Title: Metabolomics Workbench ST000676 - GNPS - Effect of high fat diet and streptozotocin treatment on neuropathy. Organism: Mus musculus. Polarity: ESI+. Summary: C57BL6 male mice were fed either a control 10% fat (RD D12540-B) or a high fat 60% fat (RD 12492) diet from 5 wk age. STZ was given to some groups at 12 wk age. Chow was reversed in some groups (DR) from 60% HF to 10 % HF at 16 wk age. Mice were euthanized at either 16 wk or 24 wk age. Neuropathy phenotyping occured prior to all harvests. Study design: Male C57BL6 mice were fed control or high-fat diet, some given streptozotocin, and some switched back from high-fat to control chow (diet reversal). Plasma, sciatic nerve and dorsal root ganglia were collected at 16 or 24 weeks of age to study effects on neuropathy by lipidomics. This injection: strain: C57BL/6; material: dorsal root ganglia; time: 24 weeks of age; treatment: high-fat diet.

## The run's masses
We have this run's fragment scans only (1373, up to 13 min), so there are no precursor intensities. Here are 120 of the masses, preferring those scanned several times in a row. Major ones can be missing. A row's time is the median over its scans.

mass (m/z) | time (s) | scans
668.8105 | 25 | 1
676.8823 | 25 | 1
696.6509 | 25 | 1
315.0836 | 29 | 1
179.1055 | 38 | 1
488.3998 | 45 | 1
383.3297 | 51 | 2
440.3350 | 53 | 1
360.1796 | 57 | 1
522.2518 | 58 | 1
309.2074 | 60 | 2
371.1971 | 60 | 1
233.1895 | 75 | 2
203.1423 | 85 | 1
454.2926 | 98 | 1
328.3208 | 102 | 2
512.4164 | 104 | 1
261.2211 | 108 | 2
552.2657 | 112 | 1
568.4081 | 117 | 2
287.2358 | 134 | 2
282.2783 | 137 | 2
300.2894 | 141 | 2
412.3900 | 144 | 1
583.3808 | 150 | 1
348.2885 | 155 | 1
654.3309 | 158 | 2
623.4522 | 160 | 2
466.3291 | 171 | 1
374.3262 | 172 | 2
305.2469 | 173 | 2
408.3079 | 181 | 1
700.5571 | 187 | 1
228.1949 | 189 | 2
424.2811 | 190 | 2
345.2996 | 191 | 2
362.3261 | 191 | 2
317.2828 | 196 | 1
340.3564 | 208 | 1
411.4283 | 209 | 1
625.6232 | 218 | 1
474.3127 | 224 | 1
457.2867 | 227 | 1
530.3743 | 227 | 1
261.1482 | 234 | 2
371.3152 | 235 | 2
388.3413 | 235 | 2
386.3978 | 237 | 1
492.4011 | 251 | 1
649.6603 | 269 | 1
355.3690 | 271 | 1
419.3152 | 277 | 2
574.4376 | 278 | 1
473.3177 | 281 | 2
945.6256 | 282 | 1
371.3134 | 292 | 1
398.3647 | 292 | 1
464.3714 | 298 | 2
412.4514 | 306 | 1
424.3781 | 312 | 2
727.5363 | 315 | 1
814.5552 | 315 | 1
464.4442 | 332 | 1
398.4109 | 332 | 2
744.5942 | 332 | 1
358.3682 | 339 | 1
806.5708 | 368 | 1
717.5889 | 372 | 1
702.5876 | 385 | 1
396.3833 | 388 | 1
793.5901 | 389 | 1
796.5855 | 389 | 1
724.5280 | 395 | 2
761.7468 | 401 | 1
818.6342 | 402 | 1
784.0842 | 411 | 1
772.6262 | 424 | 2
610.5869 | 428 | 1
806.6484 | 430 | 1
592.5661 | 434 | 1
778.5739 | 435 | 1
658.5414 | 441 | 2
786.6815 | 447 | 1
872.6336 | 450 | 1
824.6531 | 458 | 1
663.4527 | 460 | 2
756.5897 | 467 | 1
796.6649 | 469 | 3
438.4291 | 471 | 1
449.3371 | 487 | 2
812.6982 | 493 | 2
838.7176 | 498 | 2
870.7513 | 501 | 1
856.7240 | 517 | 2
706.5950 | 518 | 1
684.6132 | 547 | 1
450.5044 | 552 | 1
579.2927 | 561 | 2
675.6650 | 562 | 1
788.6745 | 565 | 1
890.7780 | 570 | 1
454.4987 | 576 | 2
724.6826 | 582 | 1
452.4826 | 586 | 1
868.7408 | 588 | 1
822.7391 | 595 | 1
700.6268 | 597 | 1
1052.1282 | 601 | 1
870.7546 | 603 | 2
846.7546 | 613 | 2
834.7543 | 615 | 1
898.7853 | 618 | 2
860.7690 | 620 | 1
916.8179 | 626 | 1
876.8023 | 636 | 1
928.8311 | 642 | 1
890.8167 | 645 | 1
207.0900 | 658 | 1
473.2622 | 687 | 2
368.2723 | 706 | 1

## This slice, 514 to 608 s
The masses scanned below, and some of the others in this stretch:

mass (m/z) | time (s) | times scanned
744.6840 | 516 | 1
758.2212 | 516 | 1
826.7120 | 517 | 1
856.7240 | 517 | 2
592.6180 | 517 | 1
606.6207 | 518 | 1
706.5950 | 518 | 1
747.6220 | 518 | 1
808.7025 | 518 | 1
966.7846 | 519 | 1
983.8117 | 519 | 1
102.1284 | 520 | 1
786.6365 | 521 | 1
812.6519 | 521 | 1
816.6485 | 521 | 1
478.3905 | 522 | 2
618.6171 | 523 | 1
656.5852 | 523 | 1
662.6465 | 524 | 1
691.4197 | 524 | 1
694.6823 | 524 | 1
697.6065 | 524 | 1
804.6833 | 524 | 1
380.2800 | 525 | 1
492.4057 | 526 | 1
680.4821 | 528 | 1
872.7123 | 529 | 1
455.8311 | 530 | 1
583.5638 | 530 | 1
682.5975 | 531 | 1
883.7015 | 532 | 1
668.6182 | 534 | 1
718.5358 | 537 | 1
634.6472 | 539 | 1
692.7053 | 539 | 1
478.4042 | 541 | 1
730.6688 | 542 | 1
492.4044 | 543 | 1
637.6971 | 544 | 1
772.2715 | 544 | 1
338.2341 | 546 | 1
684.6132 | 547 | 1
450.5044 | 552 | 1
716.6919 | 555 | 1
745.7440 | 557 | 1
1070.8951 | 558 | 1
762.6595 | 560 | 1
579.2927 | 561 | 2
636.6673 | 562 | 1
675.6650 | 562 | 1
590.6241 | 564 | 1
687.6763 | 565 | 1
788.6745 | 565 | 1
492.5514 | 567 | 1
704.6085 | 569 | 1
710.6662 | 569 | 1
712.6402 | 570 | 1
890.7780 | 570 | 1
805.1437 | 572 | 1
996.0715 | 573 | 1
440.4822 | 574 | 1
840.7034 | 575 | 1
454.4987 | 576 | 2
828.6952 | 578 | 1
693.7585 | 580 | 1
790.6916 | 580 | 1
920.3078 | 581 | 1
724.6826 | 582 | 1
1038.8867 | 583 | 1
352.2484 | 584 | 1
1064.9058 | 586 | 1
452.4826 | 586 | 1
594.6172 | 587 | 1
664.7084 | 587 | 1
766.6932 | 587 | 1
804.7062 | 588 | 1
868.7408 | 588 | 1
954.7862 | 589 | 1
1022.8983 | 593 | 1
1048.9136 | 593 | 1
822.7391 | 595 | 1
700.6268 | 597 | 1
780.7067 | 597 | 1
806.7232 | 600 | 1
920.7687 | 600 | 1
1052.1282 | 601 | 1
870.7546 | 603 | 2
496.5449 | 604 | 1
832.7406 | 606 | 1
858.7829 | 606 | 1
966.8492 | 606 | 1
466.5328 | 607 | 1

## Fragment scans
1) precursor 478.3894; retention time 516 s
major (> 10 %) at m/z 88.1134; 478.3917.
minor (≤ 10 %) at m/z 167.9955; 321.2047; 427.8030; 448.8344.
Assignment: Best ion formula, uncertain: C29H52NO4+. This scan alone may not settle the call.

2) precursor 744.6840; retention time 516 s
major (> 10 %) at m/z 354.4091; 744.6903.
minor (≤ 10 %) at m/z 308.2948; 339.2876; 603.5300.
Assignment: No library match. Candidate ion formulas, none certain: C46H91NNaO4+, score 0.24.

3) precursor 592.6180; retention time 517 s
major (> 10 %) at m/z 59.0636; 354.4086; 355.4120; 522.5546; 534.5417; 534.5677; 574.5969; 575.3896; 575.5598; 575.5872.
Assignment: Likely inorganic or metal-containing ion. This scan alone may not settle the call.

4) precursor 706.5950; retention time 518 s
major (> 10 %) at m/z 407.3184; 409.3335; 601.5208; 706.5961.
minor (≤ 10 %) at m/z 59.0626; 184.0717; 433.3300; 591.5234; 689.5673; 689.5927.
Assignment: Best ion formula, uncertain: C43H80NO6+.
Peak formulas, by exact mass:
- 409.3335 = C25H45O4+
- 433.3300 = C27H45O4+
- 601.5208 = C39H69O4+ loss of C4H11NO2
- 706.5961 = C43H80NO6+ (precursor)

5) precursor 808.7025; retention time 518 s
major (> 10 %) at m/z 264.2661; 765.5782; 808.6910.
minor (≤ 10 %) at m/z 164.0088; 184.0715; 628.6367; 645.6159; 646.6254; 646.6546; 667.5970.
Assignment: Best ion formula, uncertain: C49H94NO7+. This scan alone may not settle the call.

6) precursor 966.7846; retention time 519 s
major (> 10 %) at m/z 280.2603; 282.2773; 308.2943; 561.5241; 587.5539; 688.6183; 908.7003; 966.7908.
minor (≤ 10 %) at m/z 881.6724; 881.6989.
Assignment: Best ion formula, uncertain: C57H109NO8P+. This scan alone may not settle the call.

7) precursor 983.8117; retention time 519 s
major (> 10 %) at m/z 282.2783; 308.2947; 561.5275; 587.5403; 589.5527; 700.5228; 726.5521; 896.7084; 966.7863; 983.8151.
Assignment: Best ion formula, uncertain: C57H112N2O8P+. Another ion of the same compound would help confirm this.
Peak formulas, by exact mass:
- 282.2783 = C18H36NO+
- 308.2947 = C20H38NO+
- 726.5521 = C42H79O7P+•
- 896.7084 = C52H99NO8P+ loss of C5H13N
- 966.7863 = C57H109NO8P+ loss of NH3
- 983.8151 = C57H112N2O8P+ (precursor)

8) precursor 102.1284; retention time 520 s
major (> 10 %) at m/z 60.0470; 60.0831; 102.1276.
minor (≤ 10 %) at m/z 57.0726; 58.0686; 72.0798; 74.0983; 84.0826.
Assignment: Best ion formula, uncertain: C6H16N+.

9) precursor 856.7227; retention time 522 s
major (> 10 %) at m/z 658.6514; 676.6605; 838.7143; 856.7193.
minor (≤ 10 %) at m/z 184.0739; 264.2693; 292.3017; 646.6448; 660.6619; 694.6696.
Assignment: A weak lead: HexCer 44:1;O3, C50H97NO9, [M+H]+.
Peak formulas, by exact mass:
- 264.2693 = C18H34N+
- 658.6514 = C44H84NO2+ loss of C6H14O7
- 660.6619 = C44H86NO2+ loss of C6H12O7
- 676.6605 = C44H86NO3+ loss of C6H12O6
- 694.6696 = C44H88NO4+ loss of C6H10O5
- 838.7143 = C50H96NO8+ loss of H2O
- 856.7193 = C50H98NO9+ (precursor)

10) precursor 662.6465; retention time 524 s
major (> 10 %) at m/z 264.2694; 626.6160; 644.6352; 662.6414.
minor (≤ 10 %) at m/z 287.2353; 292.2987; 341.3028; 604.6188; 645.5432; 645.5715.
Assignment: Probably Cer 43:2;O2, C43H83NO3, as [M+H]+. This scan alone may not settle the call.
Peak formulas, by exact mass:
- 264.2694 = C18H34N+
- 287.2353 = C20H31O+
- 292.2987 = C20H38N+
- 644.6352 = C43H82NO2+ loss of H2O
- 662.6414 = C43H84NO3+ (precursor)

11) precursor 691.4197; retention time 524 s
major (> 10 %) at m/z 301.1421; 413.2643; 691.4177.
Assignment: Best ion formula, uncertain: C40H60NaO8+. This scan alone may not settle the call.
Peak formulas, by exact mass:
- 413.2643 = C24H38NaO4+
- 691.4177 = C40H60NaO8+ (precursor)

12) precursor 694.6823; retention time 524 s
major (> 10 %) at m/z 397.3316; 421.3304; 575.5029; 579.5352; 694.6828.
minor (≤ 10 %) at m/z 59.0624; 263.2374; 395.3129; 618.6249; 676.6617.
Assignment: Likely inorganic or metal-containing ion. This scan alone may not settle the call.

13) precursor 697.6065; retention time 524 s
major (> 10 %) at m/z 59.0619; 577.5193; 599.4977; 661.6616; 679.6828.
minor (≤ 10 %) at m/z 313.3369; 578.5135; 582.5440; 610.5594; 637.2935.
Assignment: Likely inorganic or metal-containing ion.

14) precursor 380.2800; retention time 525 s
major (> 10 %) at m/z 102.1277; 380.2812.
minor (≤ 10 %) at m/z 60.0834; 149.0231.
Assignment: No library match. Candidate ion formulas, none certain: C22H38NO4+, score 0.70. The first would be C22H37NO4 as [M+H]+. Assuming C22H38NO4+: fragments: 149.0231 C8H5O3+, 102.1277 C6H16N+.

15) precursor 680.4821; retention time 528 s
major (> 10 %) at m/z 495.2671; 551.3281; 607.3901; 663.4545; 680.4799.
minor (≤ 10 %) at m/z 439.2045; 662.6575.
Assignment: [M+NH4]+ of C42H63O4P; best candidate, uncertain: Tris(2,4-di-tert-butylphenyl)phosphate, CC(C)(C)c1ccc(OP(=O)(Oc2ccc(C(C)(C)C)cc2C(C)(C)C)Oc2ccc(C(C)(C)C)cc2C(C)(C)C)c(C(C)(C)C)c1. Likely class: Organic phosphoric acids and derivatives.
Candidates for C42H63O4P [M+NH4]+, with the chance of each:
- 0.61 Tris(2,4-di-tert-butylphenyl)phosphate, CC(C)(C)c1ccc(OP(=O)(Oc2ccc(C(C)(C)C)cc2C(C)(C)C)Oc2ccc(C(C)(C)C)cc2C(C)(C)C)c(C(C)(C)C)c1
- 0.04 tris(3,5-ditert-butylphenyl) phosphate, CC(C)(C)c1cc(OP(=O)(Oc2cc(C(C)(C)C)cc(C(C)(C)C)c2)Oc2cc(C(C)(C)C)cc(C(C)(C)C)c2)cc(C(C)(C)C)c1
- 0.35 other
Peak formulas, by exact mass:
- 495.2671 = C30H40O4P+ loss of C12H27N
- 551.3281 = C34H48O4P+ loss of C8H19N
- 607.3901 = C38H56O4P+ loss of C4H11N
- 663.4545 = C42H64O4P+ loss of NH3
- 680.4799 = C42H67NO4P+ (precursor)

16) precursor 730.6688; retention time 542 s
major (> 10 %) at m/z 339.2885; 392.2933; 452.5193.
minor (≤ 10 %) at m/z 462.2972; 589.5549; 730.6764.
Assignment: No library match. Candidate ion formulas, none certain: C47H88NO4+, score 0.80. Assuming C47H88NO4+: fragment formulas: 589.5549 C39H73O3+, 452.5193 C31H66N+, 339.2885 C21H39O3+.

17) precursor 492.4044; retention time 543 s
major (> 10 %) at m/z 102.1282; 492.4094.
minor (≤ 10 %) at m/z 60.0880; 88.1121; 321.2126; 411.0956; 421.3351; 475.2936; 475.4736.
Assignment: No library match. Candidate ion formulas, none certain: C30H54NO4+, score 0.61. The first would be C30H53NO4 as [M+H]+. Fragments with one fitting formula: 102.1282 C6H16N+.

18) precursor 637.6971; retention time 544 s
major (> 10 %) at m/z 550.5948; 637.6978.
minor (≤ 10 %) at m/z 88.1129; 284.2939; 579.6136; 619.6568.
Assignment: Likely inorganic or metal-containing ion.

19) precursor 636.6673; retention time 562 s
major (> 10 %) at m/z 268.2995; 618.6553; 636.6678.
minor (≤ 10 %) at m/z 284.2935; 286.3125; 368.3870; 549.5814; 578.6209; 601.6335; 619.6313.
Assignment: [M+H]+ of C42H85NO2; a weak lead is N-[(2S,3R)-3-hydroxyoctadecan-2-yl]tetracosanamide, CCCCCCCCCCCCCCCCCCCCCCCC(=O)NC(C)C(O)CCCCCCCCCCCCCCC or something close to it.
Peak formulas, by exact mass:
- 268.2995 = C18H38N+
- 284.2935 = C18H38NO+
- 368.3870 = C24H50NO+
- 578.6209 = C39H80NO+ loss of C3H6O
- 618.6553 = C42H84NO+ loss of H2O
- 636.6678 = C42H86NO2+ (precursor)

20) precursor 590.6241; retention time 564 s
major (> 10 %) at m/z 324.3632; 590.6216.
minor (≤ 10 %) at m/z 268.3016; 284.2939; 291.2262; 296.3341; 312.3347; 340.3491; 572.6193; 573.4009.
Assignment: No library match. Candidate ion formulas, none certain: C40H80NO+, score 0.34.

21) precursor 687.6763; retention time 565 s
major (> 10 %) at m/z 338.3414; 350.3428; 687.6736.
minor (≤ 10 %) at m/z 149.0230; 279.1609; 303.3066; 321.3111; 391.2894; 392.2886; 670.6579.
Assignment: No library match. Candidate ion formulas, none certain: C45H87N2O2+, score 0.63. Assuming C45H87N2O2+: assigned product ions: 350.3428 C23H44NO+, 338.3414 C22H44NO+.

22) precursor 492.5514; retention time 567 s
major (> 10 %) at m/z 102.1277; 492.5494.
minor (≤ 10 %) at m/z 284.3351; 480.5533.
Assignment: Best ion formula, uncertain: C34H70N+.
Candidates for C34H69N [M+H]+, with the chance of each:
- 0.12 CCCCCCCCCC(CCCCCCCC1CC1CCCCCCCC)N(C)CCC(C)C
- 0.88 other
Peak formulas, by exact mass:
- 102.1277 = C6H16N+
- 492.5494 = C34H70N+ (precursor)

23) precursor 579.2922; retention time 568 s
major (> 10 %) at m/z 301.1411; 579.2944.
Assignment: Ion formula C32H44NaO8+; adduct and structure open. This scan alone may not settle the call.
Peak formulas, by exact mass:
- 301.1411 = C16H22NaO4+
- 579.2944 = C32H44NaO8+ (precursor)

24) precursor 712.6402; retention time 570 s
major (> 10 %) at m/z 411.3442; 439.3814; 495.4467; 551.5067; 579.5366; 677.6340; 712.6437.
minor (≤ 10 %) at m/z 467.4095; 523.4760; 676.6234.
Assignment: Ion formula C43H86NO6+; adduct and structure open. This scan alone may not settle the call.

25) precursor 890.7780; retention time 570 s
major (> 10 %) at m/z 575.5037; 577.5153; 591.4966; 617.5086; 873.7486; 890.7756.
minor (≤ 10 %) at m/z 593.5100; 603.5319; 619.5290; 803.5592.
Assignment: Best ion formula, uncertain: C55H104NO7+. This scan alone may not settle the call.

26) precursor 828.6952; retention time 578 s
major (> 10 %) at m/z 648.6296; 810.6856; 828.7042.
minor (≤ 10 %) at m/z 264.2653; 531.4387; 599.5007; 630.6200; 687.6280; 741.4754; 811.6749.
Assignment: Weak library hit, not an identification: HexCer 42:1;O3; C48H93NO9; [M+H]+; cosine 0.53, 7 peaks. No formula scored well. Precursor loses H2O to 810.6856, C6H12O6 to 648.6296.

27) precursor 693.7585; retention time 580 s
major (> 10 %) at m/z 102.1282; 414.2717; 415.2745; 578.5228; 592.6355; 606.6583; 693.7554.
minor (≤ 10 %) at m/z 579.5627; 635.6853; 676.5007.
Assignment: Likely inorganic or metal-containing ion. This scan alone may not settle the call.

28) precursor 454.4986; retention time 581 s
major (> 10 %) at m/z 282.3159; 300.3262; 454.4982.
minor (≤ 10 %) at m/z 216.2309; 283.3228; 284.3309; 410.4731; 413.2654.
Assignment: Likely formula C30H64NO ([M]+, ion C30H64NO+).
Peak formulas, by exact mass:
- 282.3159 = C19H40N+ loss of C11H24O
- 284.3309 = C19H42N+ loss of C11H22O
- 300.3262 = C19H42NO+ loss of C11H22
- 410.4731 = C28H60N+ loss of C2H4O
- 454.4982 = C30H64NO+ (precursor)

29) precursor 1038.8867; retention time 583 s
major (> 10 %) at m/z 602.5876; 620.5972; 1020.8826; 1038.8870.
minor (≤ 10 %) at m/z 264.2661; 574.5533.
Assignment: Likely formula C62H119NO10 ([M+H]+, ion C62H120NO10+).
Peak formulas, by exact mass:
- 602.5876 = C40H76NO2+
- 620.5972 = C40H78NO3+
- 1020.8826 = C62H118NO9+ loss of H2O
- 1038.8870 = C62H120NO10+ (precursor)

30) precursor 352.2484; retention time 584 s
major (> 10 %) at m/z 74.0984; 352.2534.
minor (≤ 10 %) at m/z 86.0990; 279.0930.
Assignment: Ion formula C20H34NO4+; adduct and structure open. This scan alone may not settle the call.

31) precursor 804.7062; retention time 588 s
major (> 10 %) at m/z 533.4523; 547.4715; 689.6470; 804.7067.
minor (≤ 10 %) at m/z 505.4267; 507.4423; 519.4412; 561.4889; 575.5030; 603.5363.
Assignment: Ion formula C50H94NO6+; adduct and structure open. Likely class: Glycerolipids.
Peak formulas, by exact mass:
- 505.4267 = C32H57O4+
- 507.4423 = C32H59O4+
- 519.4412 = C33H59O4+
- 547.4715 = C35H63O4+
- 561.4889 = C36H65O4+
- 575.5030 = C37H67O4+
- 603.5363 = C39H71O4+
- 804.7067 = C50H94NO6+ (precursor)

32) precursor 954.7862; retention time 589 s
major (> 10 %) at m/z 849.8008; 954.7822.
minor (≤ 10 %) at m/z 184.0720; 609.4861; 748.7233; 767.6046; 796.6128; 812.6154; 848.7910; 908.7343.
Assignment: Best ion formula, uncertain: C56H109NO8P+.

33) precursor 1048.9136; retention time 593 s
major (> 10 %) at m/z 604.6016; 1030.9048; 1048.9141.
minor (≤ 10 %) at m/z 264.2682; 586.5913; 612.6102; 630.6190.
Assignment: Best ion formula, uncertain: C64H122NO9+. Likely class: Sphingolipids.
Peak formulas, by exact mass:
- 264.2682 = C18H34N+
- 586.5913 = C40H76NO+
- 604.6016 = C40H78NO2+
- 630.6190 = C42H80NO2+
- 1030.9048 = C64H120NO8+ loss of H2O
- 1048.9141 = C64H122NO9+ (precursor)

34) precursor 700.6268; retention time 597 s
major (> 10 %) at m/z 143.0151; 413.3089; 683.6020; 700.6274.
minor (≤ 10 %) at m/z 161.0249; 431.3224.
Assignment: Best ion formula, uncertain: C42H86NO4S+. Another ion of the same compound would help confirm this.
Peak formulas, by exact mass:
- 683.6020 = C42H83O4S+ loss of NH3
- 700.6274 = C42H86NO4S+ (precursor)

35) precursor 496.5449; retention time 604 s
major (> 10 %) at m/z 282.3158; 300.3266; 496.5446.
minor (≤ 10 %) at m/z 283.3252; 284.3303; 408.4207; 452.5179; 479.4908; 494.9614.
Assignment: Likely formula C33H70NO ([M]+, ion C33H70NO+).
Candidates for C33H70NO [M]+, with the chance of each:
- 0.15 CCCCCCCCCCCCCCCC[N+](C)(CCO)CCCCCCCCCCCCCC (in silico)
- 0.05 3-hydroxybutyl-methyl-di(tetradecyl)azanium, CCCCCCCCCCCCCC[N+](C)(CCCCCCCCCCCCCC)CCC(C)O
- 0.04 CCCCCCCCCCCCCCCC[N+](C)(CCCCCCCCCCCCCC)C(C)O (in silico)
- 0.76 other
Peak formulas, by exact mass:
- 282.3158 = C19H40N+
- 284.3303 = C19H42N+
- 300.3266 = C19H42NO+ loss of C14H28
- 452.5179 = C31H66N+ loss of C2H4O
- 496.5446 = C33H70NO+ (precursor)

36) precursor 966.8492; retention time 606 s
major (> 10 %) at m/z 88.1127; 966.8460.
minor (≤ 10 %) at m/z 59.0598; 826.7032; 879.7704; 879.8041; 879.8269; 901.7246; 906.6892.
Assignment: Best ion formula, uncertain: C62H112NO6+.

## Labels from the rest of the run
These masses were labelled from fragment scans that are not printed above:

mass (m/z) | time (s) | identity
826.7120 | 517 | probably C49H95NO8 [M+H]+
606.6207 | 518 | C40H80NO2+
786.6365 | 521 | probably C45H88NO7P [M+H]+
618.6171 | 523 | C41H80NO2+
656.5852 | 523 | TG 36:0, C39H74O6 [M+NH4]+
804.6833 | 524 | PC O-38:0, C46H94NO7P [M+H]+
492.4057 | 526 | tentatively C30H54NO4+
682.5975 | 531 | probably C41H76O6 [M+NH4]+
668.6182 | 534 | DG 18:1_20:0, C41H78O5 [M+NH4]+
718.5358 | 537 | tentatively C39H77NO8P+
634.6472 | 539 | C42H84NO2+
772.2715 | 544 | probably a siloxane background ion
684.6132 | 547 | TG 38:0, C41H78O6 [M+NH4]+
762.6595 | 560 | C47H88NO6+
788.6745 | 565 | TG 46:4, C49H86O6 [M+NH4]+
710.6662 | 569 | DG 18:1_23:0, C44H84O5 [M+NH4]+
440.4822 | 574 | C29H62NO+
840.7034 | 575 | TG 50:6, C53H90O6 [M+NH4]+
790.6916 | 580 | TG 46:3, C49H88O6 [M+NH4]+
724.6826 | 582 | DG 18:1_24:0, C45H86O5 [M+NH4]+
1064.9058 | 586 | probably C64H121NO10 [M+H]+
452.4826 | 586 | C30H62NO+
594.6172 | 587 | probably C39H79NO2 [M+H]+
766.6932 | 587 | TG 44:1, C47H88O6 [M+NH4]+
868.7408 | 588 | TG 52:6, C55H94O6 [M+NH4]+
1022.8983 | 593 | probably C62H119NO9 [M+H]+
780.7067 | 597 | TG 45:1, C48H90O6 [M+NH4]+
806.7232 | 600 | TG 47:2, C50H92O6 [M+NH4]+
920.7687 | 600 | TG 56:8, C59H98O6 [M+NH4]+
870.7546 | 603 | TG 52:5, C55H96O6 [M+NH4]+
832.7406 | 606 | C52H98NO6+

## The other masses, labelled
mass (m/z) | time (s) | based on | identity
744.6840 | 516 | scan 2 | no label
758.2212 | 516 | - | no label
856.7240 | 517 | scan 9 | tentatively HexCer 44:1;O3, C50H97NO9 [M+H]+
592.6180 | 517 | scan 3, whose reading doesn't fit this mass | no label
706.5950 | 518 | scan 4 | tentatively C43H80NO6+
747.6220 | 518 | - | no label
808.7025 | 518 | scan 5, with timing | probably [M+H-H2O]+ of the molecule that gives 826.7120 (C49H95NO8)
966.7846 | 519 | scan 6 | tentatively C57H109NO8P+
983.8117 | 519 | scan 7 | tentatively C57H112N2O8P+
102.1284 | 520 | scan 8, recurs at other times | tentatively C6H16N+ (perhaps background, or a peak's tail)
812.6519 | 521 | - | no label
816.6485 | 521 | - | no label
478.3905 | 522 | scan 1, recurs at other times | tentatively C29H52NO4+ (perhaps background, or a peak's tail)
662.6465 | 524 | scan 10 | likely Cer 43:2;O2, C43H83NO3 [M+H]+
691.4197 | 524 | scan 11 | tentatively C40H60NaO8+
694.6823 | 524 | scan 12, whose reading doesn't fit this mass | no label
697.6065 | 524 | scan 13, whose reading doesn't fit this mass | no label
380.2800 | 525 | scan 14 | no label
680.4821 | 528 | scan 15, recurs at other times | tentatively Tris(2,4-di-tert-butylphenyl)phosphate, C42H63O4P [M+NH4]+, usually a lab contaminant (perhaps background, or a peak's tail)
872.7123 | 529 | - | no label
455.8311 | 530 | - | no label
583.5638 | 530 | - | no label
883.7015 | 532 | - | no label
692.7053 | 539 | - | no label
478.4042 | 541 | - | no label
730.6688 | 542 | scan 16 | no label
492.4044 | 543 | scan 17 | no label
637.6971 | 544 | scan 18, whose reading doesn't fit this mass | no label
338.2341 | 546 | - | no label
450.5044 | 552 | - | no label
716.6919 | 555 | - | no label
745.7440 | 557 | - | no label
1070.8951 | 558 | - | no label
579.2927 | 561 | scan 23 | probably C32H44NaO8+
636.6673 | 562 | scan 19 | tentatively N-[(2S,3R)-3-hydroxyoctadecan-2-yl]tetracosanamide or an isomer, C42H85NO2 [M+H]+
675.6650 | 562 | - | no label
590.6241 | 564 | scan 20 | no label
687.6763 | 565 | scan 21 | no label
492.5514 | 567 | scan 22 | tentatively C34H70N+
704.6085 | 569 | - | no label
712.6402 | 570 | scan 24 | probably C43H86NO6+
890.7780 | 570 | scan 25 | tentatively C55H104NO7+
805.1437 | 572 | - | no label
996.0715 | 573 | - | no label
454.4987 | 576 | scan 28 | probably C30H64NO [M]+
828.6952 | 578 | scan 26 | no label
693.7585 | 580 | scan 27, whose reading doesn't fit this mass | no label
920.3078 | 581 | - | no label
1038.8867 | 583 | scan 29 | probably C62H119NO10 [M+H]+
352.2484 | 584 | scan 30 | probably C20H34NO4+
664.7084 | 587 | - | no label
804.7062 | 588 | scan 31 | C50H94NO6+
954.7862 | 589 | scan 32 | tentatively C56H109NO8P+
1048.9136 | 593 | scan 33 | tentatively C64H122NO9+
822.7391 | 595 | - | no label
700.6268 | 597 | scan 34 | tentatively C42H86NO4S+
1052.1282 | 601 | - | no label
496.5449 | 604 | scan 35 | probably C33H70NO [M]+
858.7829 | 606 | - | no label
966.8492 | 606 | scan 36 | tentatively C62H112NO6+
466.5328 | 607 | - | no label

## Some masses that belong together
- At 517 s, 2 masses probably come from one molecule, C49H95NO8: 826.7120 [M+H]+ and 808.7025 [M+H-H2O]+.